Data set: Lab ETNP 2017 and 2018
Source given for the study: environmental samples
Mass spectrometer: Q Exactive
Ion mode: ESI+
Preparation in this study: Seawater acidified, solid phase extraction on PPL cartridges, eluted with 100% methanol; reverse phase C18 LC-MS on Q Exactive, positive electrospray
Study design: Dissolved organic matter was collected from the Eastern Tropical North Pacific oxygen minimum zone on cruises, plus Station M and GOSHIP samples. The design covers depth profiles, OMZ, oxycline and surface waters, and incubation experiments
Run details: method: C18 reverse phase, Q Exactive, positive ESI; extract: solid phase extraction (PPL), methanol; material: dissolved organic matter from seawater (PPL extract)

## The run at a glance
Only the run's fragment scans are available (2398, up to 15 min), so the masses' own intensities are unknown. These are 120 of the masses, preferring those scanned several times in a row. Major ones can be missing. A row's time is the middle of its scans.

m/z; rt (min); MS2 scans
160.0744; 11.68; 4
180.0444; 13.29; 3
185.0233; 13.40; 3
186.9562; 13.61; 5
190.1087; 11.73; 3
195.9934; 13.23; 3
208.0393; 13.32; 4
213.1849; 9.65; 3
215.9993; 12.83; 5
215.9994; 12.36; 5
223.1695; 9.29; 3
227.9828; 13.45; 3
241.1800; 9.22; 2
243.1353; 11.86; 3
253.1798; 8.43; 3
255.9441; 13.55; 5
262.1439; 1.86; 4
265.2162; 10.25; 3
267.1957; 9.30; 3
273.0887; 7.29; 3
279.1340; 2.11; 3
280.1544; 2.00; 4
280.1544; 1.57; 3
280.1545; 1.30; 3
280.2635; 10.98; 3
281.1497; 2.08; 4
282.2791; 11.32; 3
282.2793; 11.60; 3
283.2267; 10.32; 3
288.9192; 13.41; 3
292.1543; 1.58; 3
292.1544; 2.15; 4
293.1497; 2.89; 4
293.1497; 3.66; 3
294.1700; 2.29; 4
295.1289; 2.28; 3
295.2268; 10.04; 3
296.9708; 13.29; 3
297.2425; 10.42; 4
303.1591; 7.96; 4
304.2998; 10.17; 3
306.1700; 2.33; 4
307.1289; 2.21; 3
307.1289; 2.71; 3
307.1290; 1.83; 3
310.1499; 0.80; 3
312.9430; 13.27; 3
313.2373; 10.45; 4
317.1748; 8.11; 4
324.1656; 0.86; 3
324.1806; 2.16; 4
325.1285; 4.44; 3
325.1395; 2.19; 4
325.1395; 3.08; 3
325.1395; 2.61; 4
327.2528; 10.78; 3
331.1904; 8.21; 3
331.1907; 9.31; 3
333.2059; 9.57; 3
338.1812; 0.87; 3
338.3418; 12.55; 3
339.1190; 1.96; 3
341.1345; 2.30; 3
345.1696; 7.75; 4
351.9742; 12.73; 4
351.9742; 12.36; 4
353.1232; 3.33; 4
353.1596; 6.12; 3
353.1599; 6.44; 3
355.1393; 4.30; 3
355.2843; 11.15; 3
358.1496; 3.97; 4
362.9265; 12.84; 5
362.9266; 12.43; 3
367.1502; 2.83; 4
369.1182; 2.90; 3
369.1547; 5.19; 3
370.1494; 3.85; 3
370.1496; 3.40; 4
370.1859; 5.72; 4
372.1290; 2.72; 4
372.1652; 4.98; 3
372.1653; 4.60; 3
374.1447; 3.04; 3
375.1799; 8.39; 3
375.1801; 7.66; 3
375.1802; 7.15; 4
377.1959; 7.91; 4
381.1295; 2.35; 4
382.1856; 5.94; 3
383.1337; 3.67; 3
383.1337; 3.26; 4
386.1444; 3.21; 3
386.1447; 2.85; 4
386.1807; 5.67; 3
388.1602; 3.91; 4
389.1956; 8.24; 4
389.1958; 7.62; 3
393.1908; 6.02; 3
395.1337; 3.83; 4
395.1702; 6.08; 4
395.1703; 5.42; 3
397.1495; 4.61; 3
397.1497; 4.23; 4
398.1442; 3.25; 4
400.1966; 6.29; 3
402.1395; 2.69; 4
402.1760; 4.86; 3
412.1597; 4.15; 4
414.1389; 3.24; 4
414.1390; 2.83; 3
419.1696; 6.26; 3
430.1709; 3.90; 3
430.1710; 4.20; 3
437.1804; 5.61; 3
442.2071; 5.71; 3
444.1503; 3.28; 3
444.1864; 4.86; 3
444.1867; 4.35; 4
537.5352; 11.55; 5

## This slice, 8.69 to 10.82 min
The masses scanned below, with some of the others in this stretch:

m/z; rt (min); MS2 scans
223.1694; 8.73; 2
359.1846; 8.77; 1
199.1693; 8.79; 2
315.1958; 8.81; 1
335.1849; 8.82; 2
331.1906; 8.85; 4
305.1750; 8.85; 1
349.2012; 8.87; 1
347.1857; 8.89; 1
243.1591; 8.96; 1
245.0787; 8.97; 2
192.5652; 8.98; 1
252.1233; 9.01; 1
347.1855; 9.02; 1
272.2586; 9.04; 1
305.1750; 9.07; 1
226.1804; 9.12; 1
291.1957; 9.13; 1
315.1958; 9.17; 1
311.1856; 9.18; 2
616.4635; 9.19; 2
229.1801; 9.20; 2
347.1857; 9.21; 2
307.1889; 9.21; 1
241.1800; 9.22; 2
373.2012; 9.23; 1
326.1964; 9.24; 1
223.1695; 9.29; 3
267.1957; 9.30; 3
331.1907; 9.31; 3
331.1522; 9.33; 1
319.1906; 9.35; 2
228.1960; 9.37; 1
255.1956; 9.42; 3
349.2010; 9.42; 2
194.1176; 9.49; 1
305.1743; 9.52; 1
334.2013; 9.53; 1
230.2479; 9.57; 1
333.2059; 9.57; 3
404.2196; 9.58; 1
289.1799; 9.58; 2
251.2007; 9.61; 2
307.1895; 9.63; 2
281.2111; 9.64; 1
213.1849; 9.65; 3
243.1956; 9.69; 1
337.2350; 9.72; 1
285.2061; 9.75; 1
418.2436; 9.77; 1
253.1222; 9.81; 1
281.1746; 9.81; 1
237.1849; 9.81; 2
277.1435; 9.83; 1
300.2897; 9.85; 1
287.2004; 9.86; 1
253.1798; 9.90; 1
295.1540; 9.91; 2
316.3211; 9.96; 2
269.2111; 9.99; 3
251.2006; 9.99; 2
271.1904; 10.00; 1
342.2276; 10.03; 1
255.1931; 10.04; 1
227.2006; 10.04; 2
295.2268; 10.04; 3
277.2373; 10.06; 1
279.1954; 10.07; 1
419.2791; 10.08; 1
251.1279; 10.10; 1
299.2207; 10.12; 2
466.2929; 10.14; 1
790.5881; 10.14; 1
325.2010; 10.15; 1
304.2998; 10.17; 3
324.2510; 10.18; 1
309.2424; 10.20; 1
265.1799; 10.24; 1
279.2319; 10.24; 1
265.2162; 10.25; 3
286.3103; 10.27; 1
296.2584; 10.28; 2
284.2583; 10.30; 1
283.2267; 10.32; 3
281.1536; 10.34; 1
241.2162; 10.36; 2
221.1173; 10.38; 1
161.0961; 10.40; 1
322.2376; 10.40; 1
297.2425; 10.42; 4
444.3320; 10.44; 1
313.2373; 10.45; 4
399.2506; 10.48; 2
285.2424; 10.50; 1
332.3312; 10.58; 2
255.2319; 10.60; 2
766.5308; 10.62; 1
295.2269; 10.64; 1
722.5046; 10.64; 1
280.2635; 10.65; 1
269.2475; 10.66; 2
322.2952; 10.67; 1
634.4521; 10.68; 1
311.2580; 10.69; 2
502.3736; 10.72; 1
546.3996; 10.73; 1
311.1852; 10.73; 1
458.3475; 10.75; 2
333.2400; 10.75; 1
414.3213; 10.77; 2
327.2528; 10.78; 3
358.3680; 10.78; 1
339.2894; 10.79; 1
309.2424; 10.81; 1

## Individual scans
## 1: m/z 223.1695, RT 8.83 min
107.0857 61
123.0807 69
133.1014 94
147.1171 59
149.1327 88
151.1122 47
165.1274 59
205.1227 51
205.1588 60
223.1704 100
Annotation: The ion is C14H23O2+.
Fragment ions: 223.1704 C14H23O2+ (precursor); 205.1588 C14H21O+ (H2O lost); 165.1274 C11H17O+ (C3H6O lost); 151.1122 C10H15O+ (C4H8O lost); 149.1327 C11H17+ (C3H6O2 lost); 147.1171 C11H15+ (C3H8O2 lost); 133.1014 C10H13+ (C4H10O2 lost); 123.0807 C8H11O+ (C6H12O lost); 107.0857 C8H11+ (C6H12O2 lost)

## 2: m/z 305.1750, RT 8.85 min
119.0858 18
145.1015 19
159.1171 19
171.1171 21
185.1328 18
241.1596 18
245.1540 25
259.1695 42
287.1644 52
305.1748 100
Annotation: The ion is C18H25O4+.
Fragment ions: 305.1748 C18H25O4+ (precursor); 287.1644 C18H23O3+ (H2O lost); 259.1695 C17H23O2+ (CH2O2 lost); 245.1540 C16H21O2+ (C2H4O2 lost); 241.1596 C17H21O+ (CH2O2 + H2O lost); 185.1328 C14H17+ (C4H8O4 lost); 171.1171 C13H15+ (C5H10O4 lost); 159.1171 C12H15+ (C6H10O4 lost); 145.1015 C11H13+ (C7H12O4 lost); 119.0858 C9H11+ (C9H14O4 lost)

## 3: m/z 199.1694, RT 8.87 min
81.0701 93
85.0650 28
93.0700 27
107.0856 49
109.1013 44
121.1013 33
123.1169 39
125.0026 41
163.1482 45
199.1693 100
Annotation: The ion is C12H23O2+.
Fragment ions: 199.1693 C12H23O2+ (precursor); 163.1482 C12H19+ (2 H2O lost); 123.1169 C9H15+ (C3H8O2 lost); 121.1013 C9H13+; 109.1013 C8H13+ (C4H10O2 lost); 107.0856 C8H11+; 93.0700 C7H9+; 85.0650 C5H9O+ (C7H14O lost); 81.0701 C6H9+ (C6H14O2 lost)

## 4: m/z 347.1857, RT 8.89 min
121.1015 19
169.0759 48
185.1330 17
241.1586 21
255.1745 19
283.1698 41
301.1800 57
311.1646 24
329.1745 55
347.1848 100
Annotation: The ion is C20H27O5+.
Fragment ions: 347.1848 C20H27O5+ (precursor); 329.1745 C20H25O4+ (H2O lost); 311.1646 C20H23O3+ (2 H2O lost); 301.1800 C19H25O3+ (CH2O2 lost); 283.1698 C19H23O2+ (CH2O2 + H2O lost); 255.1745 C18H23O+ (C2H4O4 lost); 241.1586 C17H21O+ (C3H6O4 lost); 185.1330 C14H17+ (C6H10O5 lost); 121.1015 C9H13+

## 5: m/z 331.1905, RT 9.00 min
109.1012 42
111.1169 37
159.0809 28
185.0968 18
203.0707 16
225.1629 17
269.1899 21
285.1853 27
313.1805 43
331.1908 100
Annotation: The ion is C20H27O4+.
Fragment ions: 331.1908 C20H27O4+ (precursor); 313.1805 C20H25O3+ (H2O lost); 285.1853 C19H25O2+ (CH2O2 lost); 269.1899 C19H25O+ (CH2O3 lost); 203.0707 C12H11O3+ (C8H16O lost); 185.0968 C13H13O+ (C7H14O3 lost); 159.0809 C11H11O+ (C9H16O3 lost); 111.1169 C8H15+; 109.1012 C8H13+

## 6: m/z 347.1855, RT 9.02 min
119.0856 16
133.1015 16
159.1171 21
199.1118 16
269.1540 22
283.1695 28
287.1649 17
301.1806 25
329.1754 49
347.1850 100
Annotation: The ion is C20H27O5+.
Fragment ions: 347.1850 C20H27O5+ (precursor); 329.1754 C20H25O4+ (H2O lost); 301.1806 C19H25O3+ (CH2O2 lost); 287.1649 C18H23O3+ (C2H4O2 lost); 283.1695 C19H23O2+ (CH2O2 + H2O lost); 269.1540 C18H21O2+ (C2H6O3 lost); 199.1118 C14H15O+ (C6H12O4 lost); 159.1171 C12H15+ (C8H12O5 lost); 133.1015 C10H13+; 119.0856 C9H11+

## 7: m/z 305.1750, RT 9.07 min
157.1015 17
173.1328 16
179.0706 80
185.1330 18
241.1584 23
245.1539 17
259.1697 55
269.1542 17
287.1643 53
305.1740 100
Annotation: The ion is C18H25O4+.
Fragment ions: 305.1740 C18H25O4+ (precursor); 287.1643 C18H23O3+ (H2O lost); 269.1542 C18H21O2+ (2 H2O lost); 259.1697 C17H23O2+ (CH2O2 lost); 245.1539 C16H21O2+ (C2H4O2 lost); 241.1584 C17H21O+ (CH2O2 + H2O lost); 185.1330 C14H17+ (C4H8O4 lost); 179.0706 C10H11O3+ (C8H14O lost); 173.1328 C13H17+ (C5H8O4 lost); 157.1015 C12H13+ (C6H12O4 lost)

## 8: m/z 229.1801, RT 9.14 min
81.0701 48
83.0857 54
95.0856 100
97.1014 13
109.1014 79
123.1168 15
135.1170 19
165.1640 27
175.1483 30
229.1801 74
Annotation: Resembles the [M+H-H2O]+ spectrum of Brassylic acid (O=C(O)CCCCCCCCCCCC(=O)O, m/z 227.1642); the precursor differs by +H2. That gives C13H25O3+. Probably two more hydrogens (a reduced form); the site is not known. Treat the relationship as a lead only.
Fragment ions: 229.1801 C13H25O3+ (precursor); 175.1483 C13H19+ (3 H2O lost); 165.1640 C12H21+ (CH2O2 + H2O lost); 135.1170 C10H15+; 123.1168 C9H15+ (C4H10O3 lost); 109.1014 C8H13+ (C5H12O3 lost); 97.1014 C7H13+ (C6H12O3 lost); 95.0856 C7H11+ (C6H14O3 lost); 83.0857 C6H11+ (C7H14O3 lost); 81.0701 C6H9+ (C7H16O3 lost)

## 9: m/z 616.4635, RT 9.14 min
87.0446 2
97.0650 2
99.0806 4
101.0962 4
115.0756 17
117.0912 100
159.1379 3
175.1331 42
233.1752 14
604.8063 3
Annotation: [M+NH4]+ of C30H62O11: PPG (10), CC(O)COC(C)COC(C)COC(C)COC(C)COC(C)COC(C)COC(C)COC(C)COC(C)CO, or an isomer much like it. Likely class: Organooxygen compounds.
Chance of each structure for C30H62O11 [M+NH4]+: PPG (10), CC(O)COC(C)COC(C)COC(C)COC(C)COC(C)COC(C)COC(C)COC(C)COC(C)CO: 0.48; CC(O)COC(C)COC(C)COC(C)COC(C)COCC(C)OCC(C)OCC(C)OCC(C)OCC(C)O: 0.10; none of these: 0.42
Fragment ions: 233.1752 C12H25O4+; 175.1331 C9H19O3+; 117.0912 C6H13O2+; 115.0756 C6H11O2+; 99.0806 C6H11O+

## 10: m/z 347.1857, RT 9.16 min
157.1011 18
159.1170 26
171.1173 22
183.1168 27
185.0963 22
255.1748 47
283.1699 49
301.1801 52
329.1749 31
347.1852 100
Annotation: The ion is C20H27O5+.
Fragment ions: 347.1852 C20H27O5+ (precursor); 329.1749 C20H25O4+ (H2O lost); 301.1801 C19H25O3+ (CH2O2 lost); 283.1699 C19H23O2+ (CH2O2 + H2O lost); 255.1748 C18H23O+ (C2H4O4 lost); 185.0963 C13H13O+ (C7H14O4 lost); 183.1168 C14H15+ (C6H12O5 lost); 171.1173 C13H15+ (C7H12O5 lost); 159.1170 C12H15+ (C8H12O5 lost); 157.1011 C12H13+ (C8H14O5 lost)

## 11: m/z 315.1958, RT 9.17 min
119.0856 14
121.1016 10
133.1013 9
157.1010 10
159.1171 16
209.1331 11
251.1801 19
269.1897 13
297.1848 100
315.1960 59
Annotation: Level 3: related to the [M+H]+ ion of 3,8,12,16-tetramethyl-7,18-dioxatricyclo[13.3.0.06,8]octadeca-2,11,15-trien-17-one, CC1=CCCC2(C)OC2CCC(C)=CC2OC(=O)C(C)=C2CC1, with -H2 (-2.0157 Da). Formula C20H26O3, [M+H]+. The formula is firmer than the structure.
Fragment ions: 315.1960 C20H27O3+ (precursor); 297.1848 C20H25O2+ (H2O lost); 269.1897 C19H25O+ (CH2O2 lost); 251.1801 C19H23+ (CH2O2 + H2O lost); 209.1331 C16H17+ (C4H10O3 lost); 159.1171 C12H15+ (C8H12O3 lost); 157.1010 C12H13+ (C8H14O3 lost); 133.1013 C10H13+ (C10H14O3 lost); 121.1016 C9H13+ (C11H14O3 lost); 119.0856 C9H11+ (C11H16O3 lost)

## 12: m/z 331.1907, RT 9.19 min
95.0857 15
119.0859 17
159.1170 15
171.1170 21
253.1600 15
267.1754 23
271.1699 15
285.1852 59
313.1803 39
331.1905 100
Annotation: The ion is C20H27O4+.
Fragment ions: 331.1905 C20H27O4+ (precursor); 313.1803 C20H25O3+ (H2O lost); 285.1852 C19H25O2+ (CH2O2 lost); 271.1699 C18H23O2+ (C2H4O2 lost); 267.1754 C19H23O+ (CH2O2 + H2O lost); 171.1170 C13H15+ (C7H12O4 lost); 159.1170 C12H15+ (C8H12O4 lost); 119.0859 C9H11+; 95.0857 C7H11+

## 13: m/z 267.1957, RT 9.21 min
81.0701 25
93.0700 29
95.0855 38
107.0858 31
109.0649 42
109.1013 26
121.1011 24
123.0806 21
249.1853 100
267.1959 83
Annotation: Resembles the [M+H]+ spectrum of b-Caryophyllene oxide (C=C1CCC2OC2(C)CCC2C1CC2(C)C, m/z 221.1900); the precursor differs by +CH2O2. That gives C16H26O3 ([M+H]+). The link is tentative.
Fragment ions: 267.1959 C16H27O3+ (precursor); 249.1853 C16H25O2+ (H2O lost); 123.0806 C8H11O+ (C8H16O2 lost); 121.1011 C9H13+ (C7H14O3 lost); 109.1013 C8H13+ (C8H14O3 lost); 109.0649 C7H9O+ (C9H18O2 lost); 107.0858 C8H11+ (C8H16O3 lost); 95.0855 C7H11+ (C9H16O3 lost); 93.0700 C7H9+ (C9H18O3 lost); 81.0701 C6H9+ (C10H18O3 lost)

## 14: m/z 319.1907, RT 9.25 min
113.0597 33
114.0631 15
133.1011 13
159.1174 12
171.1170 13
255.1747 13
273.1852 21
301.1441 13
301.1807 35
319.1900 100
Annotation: The ion is C19H27O4+.
Fragment ions: 319.1900 C19H27O4+ (precursor); 301.1807 C19H25O3+ (H2O lost); 273.1852 C18H25O2+ (CH2O2 lost); 255.1747 C18H23O+ (CH2O2 + H2O lost); 171.1170 C13H15+ (C6H12O4 lost); 159.1174 C12H15+ (C7H12O4 lost); 133.1011 C10H13+ (C9H14O4 lost); 113.0597 C6H9O2+

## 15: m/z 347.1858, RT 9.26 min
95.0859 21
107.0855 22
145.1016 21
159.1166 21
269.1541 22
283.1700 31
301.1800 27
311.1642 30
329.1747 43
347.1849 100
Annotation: The ion is C20H27O5+.
Fragment ions: 347.1849 C20H27O5+ (precursor); 329.1747 C20H25O4+ (H2O lost); 311.1642 C20H23O3+ (2 H2O lost); 301.1800 C19H25O3+ (CH2O2 lost); 283.1700 C19H23O2+ (CH2O2 + H2O lost); 269.1541 C18H21O2+ (C2H6O3 lost); 159.1166 C12H15+ (C8H12O5 lost); 145.1016 C11H13+; 107.0855 C8H11+; 95.0859 C7H11+

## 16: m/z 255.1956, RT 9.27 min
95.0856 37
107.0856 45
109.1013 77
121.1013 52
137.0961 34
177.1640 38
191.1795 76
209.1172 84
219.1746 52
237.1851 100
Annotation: The ion is C15H27O3+.
Fragment ions: 237.1851 C15H25O2+ (H2O lost); 219.1746 C15H23O+ (2 H2O lost); 191.1795 C14H23+ (CH2O2 + H2O lost); 177.1640 C13H21+ (C2H6O3 lost); 137.0961 C9H13O+ (C6H14O2 lost); 121.1013 C9H13+ (C6H14O3 lost); 109.1013 C8H13+ (C7H14O3 lost); 107.0856 C8H11+ (C7H16O3 lost); 95.0856 C7H11+ (C8H16O3 lost)

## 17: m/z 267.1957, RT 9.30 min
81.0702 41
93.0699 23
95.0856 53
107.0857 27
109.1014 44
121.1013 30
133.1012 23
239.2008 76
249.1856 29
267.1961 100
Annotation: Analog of b-Caryophyllene oxide (C=C1CCC2OC2(C)CCC2C1CC2(C)C); mass difference +46.0055, +CH2O2. Formula C16H26O3, [M+H]+. The scaffold is a hypothesis.
Fragment ions: 267.1961 C16H27O3+ (precursor); 249.1856 C16H25O2+ (H2O lost); 133.1012 C10H13+ (C6H14O3 lost); 121.1013 C9H13+ (C7H14O3 lost); 109.1014 C8H13+ (C8H14O3 lost); 107.0857 C8H11+ (C8H16O3 lost); 95.0856 C7H11+ (C9H16O3 lost); 93.0699 C7H9+ (C9H18O3 lost); 81.0702 C6H9+ (C10H18O3 lost)

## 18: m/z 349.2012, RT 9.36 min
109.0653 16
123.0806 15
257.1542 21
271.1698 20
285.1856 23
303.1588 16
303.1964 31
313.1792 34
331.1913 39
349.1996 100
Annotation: The ion is C20H29O5+.
Fragment ions: 349.1996 C20H29O5+ (precursor); 331.1913 C20H27O4+ (H2O lost); 313.1792 C20H25O3+ (2 H2O lost); 303.1964 C19H27O3+ (CH2O2 lost); 303.1588 C18H23O4+ (C2H6O lost); 285.1856 C19H25O2+ (CH2O2 + H2O lost); 271.1698 C18H23O2+ (C2H6O3 lost); 257.1542 C17H21O2+ (C3H8O3 lost); 123.0806 C8H11O+; 109.0653 C7H9O+

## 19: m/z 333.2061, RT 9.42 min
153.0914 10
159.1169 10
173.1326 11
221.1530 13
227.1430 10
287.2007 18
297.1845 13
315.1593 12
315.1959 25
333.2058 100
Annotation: The ion is C20H29O4+.
Fragment ions: 333.2058 C20H29O4+ (precursor); 315.1959 C20H27O3+ (H2O lost); 297.1845 C20H25O2+ (2 H2O lost); 287.2007 C19H27O2+ (CH2O2 lost); 227.1430 C16H19O+ (C4H10O3 lost); 221.1530 C14H21O2+ (C6H8O2 lost); 173.1326 C13H17+ (C7H12O4 lost); 159.1169 C12H15+ (C8H14O4 lost); 153.0914 C9H13O2+ (C11H16O2 lost)

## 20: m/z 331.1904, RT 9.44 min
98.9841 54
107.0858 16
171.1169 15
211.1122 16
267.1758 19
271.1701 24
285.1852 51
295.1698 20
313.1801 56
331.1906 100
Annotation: The ion is C20H27O4+.
Fragment ions: 331.1906 C20H27O4+ (precursor); 313.1801 C20H25O3+ (H2O lost); 295.1698 C20H23O2+ (2 H2O lost); 285.1852 C19H25O2+ (CH2O2 lost); 271.1701 C18H23O2+ (C2H4O2 lost); 211.1122 C15H15O+ (C5H12O3 lost); 171.1169 C13H15+ (C7H12O4 lost); 107.0858 C8H11+

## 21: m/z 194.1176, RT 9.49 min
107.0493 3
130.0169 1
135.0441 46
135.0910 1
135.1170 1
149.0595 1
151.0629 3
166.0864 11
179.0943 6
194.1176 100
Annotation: The ion is C11H16NO2+.
Fragment ions: 194.1176 C11H16NO2+ (precursor); 179.0943 C10H13NO2+•; 166.0864 C9H12NO2+ (C2H4 lost); 135.0441 C8H7O2+ (C3H9N lost); 107.0493 C7H7O+ (C4H9NO lost)

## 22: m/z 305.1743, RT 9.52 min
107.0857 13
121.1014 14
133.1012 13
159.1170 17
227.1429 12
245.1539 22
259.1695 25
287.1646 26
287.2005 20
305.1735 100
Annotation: The ion is C18H25O4+.
Fragment ions: 305.1735 C18H25O4+ (precursor); 287.1646 C18H23O3+ (H2O lost); 259.1695 C17H23O2+ (CH2O2 lost); 245.1539 C16H21O2+ (C2H4O2 lost); 227.1429 C16H19O+ (C2H6O3 lost); 159.1170 C12H15+ (C6H10O4 lost); 133.1012 C10H13+ (C8H12O4 lost); 121.1014 C9H13+ (C9H12O4 lost); 107.0857 C8H11+ (C10H14O4 lost)

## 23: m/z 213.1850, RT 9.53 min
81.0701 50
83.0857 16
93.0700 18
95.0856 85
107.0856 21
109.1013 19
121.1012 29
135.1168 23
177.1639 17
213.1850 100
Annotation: The ion is C13H25O2+.
Fragment ions: 213.1850 C13H25O2+ (precursor); 177.1639 C13H21+ (2 H2O lost); 135.1168 C10H15+; 109.1013 C8H13+ (C5H12O2 lost); 107.0856 C8H11+; 95.0856 C7H11+ (C6H14O2 lost); 93.0700 C7H9+; 83.0857 C6H11+ (C7H14O2 lost); 81.0701 C6H9+ (C7H16O2 lost)

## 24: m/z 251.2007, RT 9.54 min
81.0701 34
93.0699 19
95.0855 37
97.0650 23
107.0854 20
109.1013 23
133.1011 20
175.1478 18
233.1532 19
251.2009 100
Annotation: The ion is C16H27O2+.
Fragment ions: 251.2009 C16H27O2+ (precursor); 175.1478 C13H19+ (C3H8O2 lost); 133.1011 C10H13+ (C6H14O2 lost); 109.1013 C8H13+ (C8H14O2 lost); 107.0854 C8H11+ (C8H16O2 lost); 97.0650 C6H9O+ (C10H18O lost); 95.0855 C7H11+ (C9H16O2 lost); 93.0699 C7H9+ (C9H18O2 lost); 81.0701 C6H9+ (C10H18O2 lost)

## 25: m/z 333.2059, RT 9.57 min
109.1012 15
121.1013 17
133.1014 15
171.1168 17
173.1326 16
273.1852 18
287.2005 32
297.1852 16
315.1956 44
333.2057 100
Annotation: The ion is C20H29O4+.
Fragment ions: 333.2057 C20H29O4+ (precursor); 315.1956 C20H27O3+ (H2O lost); 297.1852 C20H25O2+ (2 H2O lost); 287.2005 C19H27O2+ (CH2O2 lost); 273.1852 C18H25O2+ (C2H4O2 lost); 173.1326 C13H17+ (C7H12O4 lost); 171.1168 C13H15+ (C7H14O4 lost); 133.1014 C10H13+; 121.1013 C9H13+; 109.1012 C8H13+

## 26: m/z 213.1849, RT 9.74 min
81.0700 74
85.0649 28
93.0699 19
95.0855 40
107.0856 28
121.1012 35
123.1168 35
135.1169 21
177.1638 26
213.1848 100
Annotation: C13H25O2+; most likely C13H24O2 as [M+H]+. No structure assigned.
Fragment ions: 213.1848 C13H25O2+ (precursor); 177.1638 C13H21+ (2 H2O lost); 135.1169 C10H15+; 123.1168 C9H15+ (C4H10O2 lost); 107.0856 C8H11+; 95.0855 C7H11+ (C6H14O2 lost); 93.0699 C7H9+; 85.0649 C5H9O+ (C8H16O lost); 81.0700 C6H9+ (C7H16O2 lost)

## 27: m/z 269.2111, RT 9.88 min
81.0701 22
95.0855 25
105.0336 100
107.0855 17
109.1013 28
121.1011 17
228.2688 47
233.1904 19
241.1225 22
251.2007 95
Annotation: The ion is C16H29O3+.
Fragment ions: 251.2007 C16H27O2+ (H2O lost); 233.1904 C16H25O+ (2 H2O lost); 121.1011 C9H13+ (C7H16O3 lost); 109.1013 C8H13+ (C8H16O3 lost); 107.0855 C8H11+ (C8H18O3 lost); 105.0336 C7H5O+; 95.0855 C7H11+ (C9H18O3 lost); 81.0701 C6H9+ (C10H20O3 lost)

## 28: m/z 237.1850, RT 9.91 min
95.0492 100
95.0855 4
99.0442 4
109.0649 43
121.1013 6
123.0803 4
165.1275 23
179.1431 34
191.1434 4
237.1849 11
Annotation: The ion is C15H25O2+.
Fragment ions: 237.1849 C15H25O2+ (precursor); 179.1431 C12H19O+ (C3H6O lost); 165.1275 C11H17O+ (C4H8O lost); 121.1013 C9H13+ (C6H12O2 lost); 109.0649 C7H9O+ (C8H16O lost); 99.0442 C5H7O2+ (C10H18 lost); 95.0855 C7H11+ (C8H14O2 lost); 95.0492 C6H7O+ (C9H18O lost)

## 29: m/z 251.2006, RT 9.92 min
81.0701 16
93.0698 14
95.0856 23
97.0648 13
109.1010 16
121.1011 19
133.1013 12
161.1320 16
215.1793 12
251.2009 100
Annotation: The ion is C16H27O2+.
Fragment ions: 251.2009 C16H27O2+ (precursor); 215.1793 C16H23+ (2 H2O lost); 161.1320 C12H17+ (C4H10O2 lost); 133.1013 C10H13+ (C6H14O2 lost); 121.1011 C9H13+ (C7H14O2 lost); 109.1010 C8H13+ (C8H14O2 lost); 97.0648 C6H9O+ (C10H18O lost); 95.0856 C7H11+ (C9H16O2 lost); 93.0698 C7H9+ (C9H18O2 lost); 81.0701 C6H9+ (C10H18O2 lost)

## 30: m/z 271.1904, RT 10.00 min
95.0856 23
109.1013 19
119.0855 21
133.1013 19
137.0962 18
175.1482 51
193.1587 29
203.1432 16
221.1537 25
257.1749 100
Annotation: Tentatively the lipid FA 14:2;O2 methyl ester (C15H26O4, [M+H]+).
Fragment ions: 257.1749 C14H25O4+ (CH2 lost); 221.1537 C14H21O2+; 203.1432 C14H19O+; 193.1587 C13H21O+ (C2H6O3 lost); 175.1482 C13H19+; 137.0962 C9H13O+ (C6H14O3 lost); 133.1013 C10H13+; 119.0855 C9H11+; 109.1013 C8H13+ (C7H14O4 lost); 95.0856 C7H11+ (C8H16O4 lost)

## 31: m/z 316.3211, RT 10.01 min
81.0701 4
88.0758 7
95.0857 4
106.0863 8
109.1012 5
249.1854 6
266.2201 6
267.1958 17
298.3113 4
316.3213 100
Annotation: C19H42NO2+; most likely C19H41NO2 as [M+H]+. No structure assigned. This scan alone may not settle the call.
Chance of each structure for C19H38O2 [M+NH4]+: FA 19:0, CCCCCCCCCCCCCCCCCCC(=O)O: 0.19; Methyl stearate, CCCCCCCCCCCCCCCCCC(=O)OC: 0.18; none of these: 0.63
Fragment ions: 316.3213 C19H42NO2+ (precursor); 298.3113 C19H40NO+ (H2O lost); 109.1012 C8H13+; 106.0863 C4H12NO2+; 95.0857 C7H11+; 88.0758 C4H10NO+; 81.0701 C6H9+

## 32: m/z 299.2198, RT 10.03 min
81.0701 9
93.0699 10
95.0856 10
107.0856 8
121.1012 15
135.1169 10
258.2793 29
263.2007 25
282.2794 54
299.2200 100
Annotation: Best ion formula, uncertain: C15H32NaO4+. Another ion of the same compound would help confirm this.

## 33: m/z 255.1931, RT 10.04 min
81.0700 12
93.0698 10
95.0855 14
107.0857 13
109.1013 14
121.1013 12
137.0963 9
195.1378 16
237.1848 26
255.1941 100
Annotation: Best ion formula, uncertain: C15H27O3+.
Fragment ions: 255.1941 C15H27O3+ (precursor); 237.1848 C15H25O2+ (H2O lost); 195.1378 C12H19O2+ (C3H8O lost); 137.0963 C9H13O+ (C6H14O2 lost); 121.1013 C9H13+ (C6H14O3 lost); 109.1013 C8H13+ (C7H14O3 lost); 107.0857 C8H11+ (C7H16O3 lost); 95.0855 C7H11+ (C8H16O3 lost); 93.0698 C7H9+ (C8H18O3 lost); 81.0700 C6H9+ (C9H18O3 lost)

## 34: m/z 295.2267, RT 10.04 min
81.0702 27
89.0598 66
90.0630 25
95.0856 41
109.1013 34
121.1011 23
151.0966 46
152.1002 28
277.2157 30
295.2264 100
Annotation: C18H31O3+; most likely C18H30O3 as [M+H]+. No structure assigned.
Fragment ions: 295.2264 C18H31O3+ (precursor); 277.2157 C18H29O2+ (H2O lost); 121.1011 C9H13+ (C9H18O3 lost); 109.1013 C8H13+ (C10H18O3 lost); 95.0856 C7H11+; 81.0702 C6H9+

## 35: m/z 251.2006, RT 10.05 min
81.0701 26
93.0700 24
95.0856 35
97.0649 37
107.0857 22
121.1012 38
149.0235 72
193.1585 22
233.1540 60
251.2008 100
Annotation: The ion is C16H27O2+.
Fragment ions: 251.2008 C16H27O2+ (precursor); 193.1585 C13H21O+ (C3H6O lost); 121.1012 C9H13+ (C7H14O2 lost); 107.0857 C8H11+ (C8H16O2 lost); 97.0649 C6H9O+ (C10H18O lost); 95.0856 C7H11+ (C9H16O2 lost); 93.0700 C7H9+ (C9H18O2 lost); 81.0701 C6H9+ (C10H18O2 lost)

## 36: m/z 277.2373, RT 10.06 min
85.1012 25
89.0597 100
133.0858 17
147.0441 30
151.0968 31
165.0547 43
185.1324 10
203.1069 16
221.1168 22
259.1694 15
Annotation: [M+H]+ of C15H32O4; best candidate, uncertain: 2-[2-(2-nonoxyethoxy)ethoxy]ethanol, CCCCCCCCCOCCOCCOCCO. Likely class: Organooxygen compounds.
Chance of each structure for C15H32O4 [M+H]+: 2-[2-(2-nonoxyethoxy)ethoxy]ethanol, CCCCCCCCCOCCOCCOCCO: 0.57; none of these: 0.43
Fragment ions: 151.0968 C6H15O4+ (C9H18 lost); 85.1012 C6H13+ (C9H20O4 lost)

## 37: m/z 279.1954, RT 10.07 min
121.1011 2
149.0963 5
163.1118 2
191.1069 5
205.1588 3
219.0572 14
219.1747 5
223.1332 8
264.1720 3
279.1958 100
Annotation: C17H27O3+; most likely C17H26O3 as [M+H]+. No structure assigned.
Fragment ions: 279.1958 C17H27O3+ (precursor); 264.1720 C16H24O3+•; 223.1332 C13H19O3+ (C4H8 lost); 219.1747 C15H23O+ (C2H4O2 lost); 205.1588 C14H21O+ (C3H6O2 lost); 191.1069 C12H15O2+ (C5H12O lost); 163.1118 C11H15O+ (C6H12O2 lost); 149.0963 C10H13O+ (C7H14O2 lost); 121.1011 C9H13+ (C8H14O3 lost)

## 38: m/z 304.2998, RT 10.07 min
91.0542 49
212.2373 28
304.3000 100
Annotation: [M]+ of C21H38N: Benzododecinium, CCCCCCCCCCCC[N+](C)(C)Cc1ccccc1, or an isomer much like it. Likely class: Benzene and substituted derivatives.
Fragment ions: 304.3000 C21H38N+ (precursor); 212.2373 C14H30N+ (C7H8 lost); 91.0542 C7H7+

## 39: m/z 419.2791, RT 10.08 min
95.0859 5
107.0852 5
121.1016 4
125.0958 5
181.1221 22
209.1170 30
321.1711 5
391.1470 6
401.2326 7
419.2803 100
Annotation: [M+H]+ of C25H38O5; best candidate, uncertain: CCc1oc(C(C)C(O)C(C)=C2OC(C(C)CC)C(C)C(=O)C2C)c(C)c(=O)c1C.
Chance of each structure for C25H38O5 [M+H]+: CCc1oc(C(C)C(O)C(C)=C2OC(C(C)CC)C(C)C(=O)C2C)c(C)c(=O)c1C: 0.64; none of these: 0.36
Fragment ions: 419.2803 C25H39O5+ (precursor); 209.1170 C12H17O3+; 181.1221 C11H17O2+; 125.0958 C8H13O+; 121.1016 C9H13+; 107.0852 C8H11+; 95.0859 C7H11+

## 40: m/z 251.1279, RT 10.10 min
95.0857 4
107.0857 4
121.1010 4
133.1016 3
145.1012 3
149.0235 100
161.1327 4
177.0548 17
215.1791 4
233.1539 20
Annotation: C14H19O4+; most likely C14H18O4 as [M+H]+. No structure assigned. Likely class: Benzene and substituted derivatives.
Fragment ions: 177.0548 C10H9O3+ (C4H10O lost); 149.0235 C8H5O3+ (C6H14O lost)

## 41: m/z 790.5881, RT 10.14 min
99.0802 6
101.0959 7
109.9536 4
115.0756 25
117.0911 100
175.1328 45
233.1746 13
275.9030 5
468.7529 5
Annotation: Likely CC(O)COC(C)COC(C)COC(C)COC(C)COC(C)COC(C)COC(C)COC(C)COC(C)COC(C)COC(C)COC(C)CO (C39H80O14, [M+NH4]+). Likely class: Organooxygen compounds.
Chance of each structure for C39H80O14 [M+NH4]+: CC(O)COC(C)COC(C)COC(C)COC(C)COC(C)COC(C)COC(C)COC(C)COC(C)COC(C)COC(C)COC(C)CO: 0.75; none of these: 0.25
Fragment ions: 233.1746 C12H25O4+; 175.1328 C9H19O3+; 117.0911 C6H13O2+; 115.0756 C6H11O2+; 101.0959 C6H13O+; 99.0802 C6H11O+

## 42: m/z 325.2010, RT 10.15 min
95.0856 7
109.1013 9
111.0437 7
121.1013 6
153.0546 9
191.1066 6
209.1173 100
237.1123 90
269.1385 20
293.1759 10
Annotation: C18H29O5+; most likely C18H28O5 as [M+H]+. No structure assigned.
Fragment ions: 293.1759 C17H25O4+ (CH4O lost); 269.1385 C14H21O5+ (C4H8 lost); 237.1123 C13H17O4+ (C5H12O lost); 209.1173 C12H17O3+ (C6H12O2 lost); 191.1066 C12H15O2+ (C6H14O3 lost); 153.0546 C8H9O3+ (C10H20O2 lost); 121.1013 C9H13+; 111.0437 C6H7O2+; 109.1013 C8H13+; 95.0856 C7H11+

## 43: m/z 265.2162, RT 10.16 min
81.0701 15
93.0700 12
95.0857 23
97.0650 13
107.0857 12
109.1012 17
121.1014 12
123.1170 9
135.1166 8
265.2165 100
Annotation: The ion is C17H29O2+. This scan alone may not settle the call.
Fragment ions: 265.2165 C17H29O2+ (precursor); 135.1166 C10H15+ (C7H14O2 lost); 123.1170 C9H15+ (C8H14O2 lost); 121.1014 C9H13+ (C8H16O2 lost); 109.1012 C8H13+ (C9H16O2 lost); 107.0857 C8H11+ (C9H18O2 lost); 97.0650 C6H9O+ (C11H20O lost); 95.0857 C7H11+ (C10H18O2 lost); 93.0700 C7H9+ (C10H20O2 lost); 81.0701 C6H9+ (C11H20O2 lost)

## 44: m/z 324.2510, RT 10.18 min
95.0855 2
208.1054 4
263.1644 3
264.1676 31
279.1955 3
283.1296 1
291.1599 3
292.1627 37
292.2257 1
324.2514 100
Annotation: Best ion formula, uncertain: C17H35NNaO3+. Another ion of the same compound would help confirm this.

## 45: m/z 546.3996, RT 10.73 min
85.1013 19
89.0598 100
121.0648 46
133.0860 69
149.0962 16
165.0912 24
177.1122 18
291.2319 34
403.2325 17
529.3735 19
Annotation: [M+NH4]+ of C29H52O8; a weak lead is CCCCCCCCCc1ccc(OCCOCCOCCOCCOCCOCCOCCO)cc1 or something close to it. Likely class: Benzene and substituted derivatives.
Chance of each structure for C29H52O8 [M+NH4]+: CCCCCCCCCc1ccc(OCCOCCOCCOCCOCCOCCOCCO)cc1: 0.22; CCCCCCC(C)(C)c1ccc(OCCOCCOCCOCCOCCOCCOCCO)cc1: 0.18; none of these: 0.60
Fragment ions: 529.3735 C29H53O8+ (NH3 lost); 403.2325 C20H35O8+ (C9H21N lost); 291.2319 C19H31O2+; 165.0912 C10H13O2+; 149.0962 C10H13O+; 121.0648 C8H9O+; 85.1013 C6H13+

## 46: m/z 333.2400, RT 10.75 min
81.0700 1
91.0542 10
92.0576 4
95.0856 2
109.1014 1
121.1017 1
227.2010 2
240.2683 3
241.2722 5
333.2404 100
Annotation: Tentatively the lipid FA 19:2;O (C19H34O3, [M+Na]+).
Fragment ions: 333.2404 C19H34NaO3+ (precursor); 227.2010 C14H27O2+ (C5H7NaO lost); 121.1017 C9H13+; 109.1014 C8H13+; 95.0856 C7H11+; 91.0542 C7H7+; 81.0700 C6H9+

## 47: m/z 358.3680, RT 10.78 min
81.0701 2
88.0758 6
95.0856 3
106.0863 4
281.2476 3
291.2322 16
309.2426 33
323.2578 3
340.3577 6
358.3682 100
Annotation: The ion is C22H48NO2+. This scan alone may not settle the call.

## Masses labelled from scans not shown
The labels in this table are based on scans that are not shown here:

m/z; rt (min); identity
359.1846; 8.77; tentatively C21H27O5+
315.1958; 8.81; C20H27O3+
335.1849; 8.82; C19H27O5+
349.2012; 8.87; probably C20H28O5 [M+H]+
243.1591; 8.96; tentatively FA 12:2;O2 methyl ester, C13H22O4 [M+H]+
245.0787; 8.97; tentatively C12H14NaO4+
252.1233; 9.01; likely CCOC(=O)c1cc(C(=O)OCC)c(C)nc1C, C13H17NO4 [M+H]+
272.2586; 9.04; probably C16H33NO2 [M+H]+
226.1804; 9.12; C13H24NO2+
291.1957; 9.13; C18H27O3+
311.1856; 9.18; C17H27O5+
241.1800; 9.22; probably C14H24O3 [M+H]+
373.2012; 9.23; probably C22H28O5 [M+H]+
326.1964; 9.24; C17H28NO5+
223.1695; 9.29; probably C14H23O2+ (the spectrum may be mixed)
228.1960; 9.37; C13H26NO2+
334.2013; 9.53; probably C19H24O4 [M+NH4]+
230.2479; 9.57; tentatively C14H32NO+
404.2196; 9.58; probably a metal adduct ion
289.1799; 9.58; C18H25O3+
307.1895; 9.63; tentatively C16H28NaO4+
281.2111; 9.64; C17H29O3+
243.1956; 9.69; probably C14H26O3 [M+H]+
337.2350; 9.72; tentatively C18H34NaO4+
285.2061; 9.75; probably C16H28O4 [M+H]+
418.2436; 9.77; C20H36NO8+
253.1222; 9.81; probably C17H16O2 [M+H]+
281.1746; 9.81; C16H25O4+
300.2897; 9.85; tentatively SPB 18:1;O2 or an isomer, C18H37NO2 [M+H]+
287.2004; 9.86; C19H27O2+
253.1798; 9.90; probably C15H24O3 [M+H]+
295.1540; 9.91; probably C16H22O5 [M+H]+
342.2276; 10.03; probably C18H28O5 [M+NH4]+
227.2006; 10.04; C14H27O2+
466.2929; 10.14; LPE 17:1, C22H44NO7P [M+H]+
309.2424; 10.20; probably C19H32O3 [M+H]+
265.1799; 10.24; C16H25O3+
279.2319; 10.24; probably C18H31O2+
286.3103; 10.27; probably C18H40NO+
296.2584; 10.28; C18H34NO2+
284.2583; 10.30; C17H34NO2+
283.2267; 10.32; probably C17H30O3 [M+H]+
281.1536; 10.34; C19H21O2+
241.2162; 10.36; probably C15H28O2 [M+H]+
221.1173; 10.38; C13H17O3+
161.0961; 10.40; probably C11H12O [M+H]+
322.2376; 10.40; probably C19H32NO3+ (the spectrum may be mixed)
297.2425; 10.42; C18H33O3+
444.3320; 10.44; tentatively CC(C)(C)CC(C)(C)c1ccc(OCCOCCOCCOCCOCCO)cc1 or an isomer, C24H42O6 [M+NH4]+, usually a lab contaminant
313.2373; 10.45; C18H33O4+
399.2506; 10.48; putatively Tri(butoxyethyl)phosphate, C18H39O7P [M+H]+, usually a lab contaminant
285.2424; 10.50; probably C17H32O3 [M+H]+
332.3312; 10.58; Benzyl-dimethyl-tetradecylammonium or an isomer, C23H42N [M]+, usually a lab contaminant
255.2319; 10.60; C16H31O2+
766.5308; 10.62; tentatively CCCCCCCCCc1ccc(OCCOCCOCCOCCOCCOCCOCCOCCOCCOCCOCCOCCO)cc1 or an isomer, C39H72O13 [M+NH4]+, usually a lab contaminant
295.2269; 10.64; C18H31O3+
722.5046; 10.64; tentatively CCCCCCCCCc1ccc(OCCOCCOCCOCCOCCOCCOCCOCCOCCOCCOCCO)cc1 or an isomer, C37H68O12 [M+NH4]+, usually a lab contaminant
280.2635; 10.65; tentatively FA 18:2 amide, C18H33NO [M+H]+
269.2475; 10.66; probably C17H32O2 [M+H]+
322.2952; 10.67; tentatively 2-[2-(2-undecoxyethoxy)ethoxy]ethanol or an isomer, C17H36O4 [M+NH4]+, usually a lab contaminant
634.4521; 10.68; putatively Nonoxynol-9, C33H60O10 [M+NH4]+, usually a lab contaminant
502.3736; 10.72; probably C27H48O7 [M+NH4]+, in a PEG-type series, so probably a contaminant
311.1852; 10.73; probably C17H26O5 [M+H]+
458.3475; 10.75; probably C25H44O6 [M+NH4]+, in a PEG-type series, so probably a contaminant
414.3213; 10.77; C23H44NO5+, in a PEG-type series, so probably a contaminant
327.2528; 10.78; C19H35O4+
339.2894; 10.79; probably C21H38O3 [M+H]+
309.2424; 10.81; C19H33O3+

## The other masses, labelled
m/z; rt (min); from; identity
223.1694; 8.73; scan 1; C14H23O2+
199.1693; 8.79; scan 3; C12H23O2+
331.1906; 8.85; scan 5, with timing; probably [M+H-H2O]+ of the molecule that gives 349.2012 (C20H28O5)
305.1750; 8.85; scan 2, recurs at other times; C18H25O4+ (perhaps background, or a peak's tail)
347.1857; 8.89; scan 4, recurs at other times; C20H27O5+ (perhaps background, or a peak's tail)
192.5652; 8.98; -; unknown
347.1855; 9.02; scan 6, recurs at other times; C20H27O5+ (perhaps background, or a peak's tail)
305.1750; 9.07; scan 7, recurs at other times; C18H25O4+ (perhaps background, or a peak's tail)
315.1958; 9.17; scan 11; probably C20H26O3 [M+H]+
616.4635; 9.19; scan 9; PPG (10) or an isomer, C30H62O11 [M+NH4]+, usually a lab contaminant
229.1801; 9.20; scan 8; C13H25O3+
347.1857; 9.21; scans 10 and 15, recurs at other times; C20H27O5+ (perhaps background, or a peak's tail)
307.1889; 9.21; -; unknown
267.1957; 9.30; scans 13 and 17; probably C16H26O3 [M+H]+
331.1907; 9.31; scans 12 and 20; C20H27O4+
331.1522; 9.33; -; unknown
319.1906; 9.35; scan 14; C19H27O4+
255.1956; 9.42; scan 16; C15H27O3+
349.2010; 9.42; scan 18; C20H29O5+
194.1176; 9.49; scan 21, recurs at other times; C11H16NO2+ (perhaps background, or a peak's tail)
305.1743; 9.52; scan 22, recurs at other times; C18H25O4+ (perhaps background, or a peak's tail)
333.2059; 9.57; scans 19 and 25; C20H29O4+
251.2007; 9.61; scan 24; C16H27O2+
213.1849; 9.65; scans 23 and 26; probably C13H24O2 [M+H]+
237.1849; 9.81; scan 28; C15H25O2+
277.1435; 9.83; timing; probably [M+H-H2O]+ of the molecule that gives 295.1540 (C16H22O5)
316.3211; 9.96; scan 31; probably C19H41NO2 [M+H]+
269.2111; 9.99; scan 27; C16H29O3+
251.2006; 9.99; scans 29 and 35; C16H27O2+
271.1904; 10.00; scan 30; tentatively FA 14:2;O2 methyl ester, C15H26O4 [M+H]+
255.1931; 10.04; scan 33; tentatively C15H27O3+
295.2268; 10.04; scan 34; probably C18H30O3 [M+H]+
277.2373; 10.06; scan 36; tentatively 2-[2-(2-nonoxyethoxy)ethoxy]ethanol, C15H32O4 [M+H]+, usually a lab contaminant
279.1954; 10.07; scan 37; probably C17H26O3 [M+H]+
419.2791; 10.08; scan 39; tentatively CCc1oc(C(C)C(O)C(C)=C2OC(C(C)CC)C(C)C(=O)C2C)c(C)c(=O)c1C, C25H38O5 [M+H]+
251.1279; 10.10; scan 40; probably C14H18O4 [M+H]+
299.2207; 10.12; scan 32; tentatively C15H32NaO4+
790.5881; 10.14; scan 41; likely CC(O)COC(C)COC(C)COC(C)COC(C)COC(C)COC(C)COC(C)COC(C)COC(C)COC(C)COC(C)COC(C)CO, C39H80O14 [M+NH4]+, usually a lab contaminant
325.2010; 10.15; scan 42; probably C18H28O5 [M+H]+
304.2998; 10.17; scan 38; Benzododecinium or an isomer, C21H38N [M]+, usually a lab contaminant
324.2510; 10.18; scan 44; tentatively C17H35NNaO3+
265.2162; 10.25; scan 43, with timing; probably [M+H-H2O]+ of the molecule that gives 283.2267 (C17H30O3)
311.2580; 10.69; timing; probably [M+H]+ of the molecule that gives 333.2400 (tentatively FA 19:2;O)
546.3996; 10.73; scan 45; tentatively CCCCCCCCCc1ccc(OCCOCCOCCOCCOCCOCCOCCO)cc1 or an isomer, C29H52O8 [M+NH4]+, usually a lab contaminant
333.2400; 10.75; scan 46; tentatively FA 19:2;O, C19H34O3 [M+Na]+
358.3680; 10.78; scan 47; probably C22H48NO2+

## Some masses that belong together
- At 8.87 min, 2 masses probably come from one molecule, C20H28O5: 349.2012 [M+H]+ and 331.1906 [M+H-H2O]+.
- At 9.91 min, 2 masses probably come from one molecule, C16H22O5: 295.1540 [M+H]+ and 277.1435 [M+H-H2O]+.
- At 10.32 min, 2 masses probably come from one molecule, C17H30O3: 283.2267 [M+H]+ and 265.2162 [M+H-H2O]+.
- At 10.75 min, 2 masses probably come from one molecule, tentatively FA 19:2;O (C19H34O3): 333.2400 [M+Na]+ and 311.2580 [M+H]+.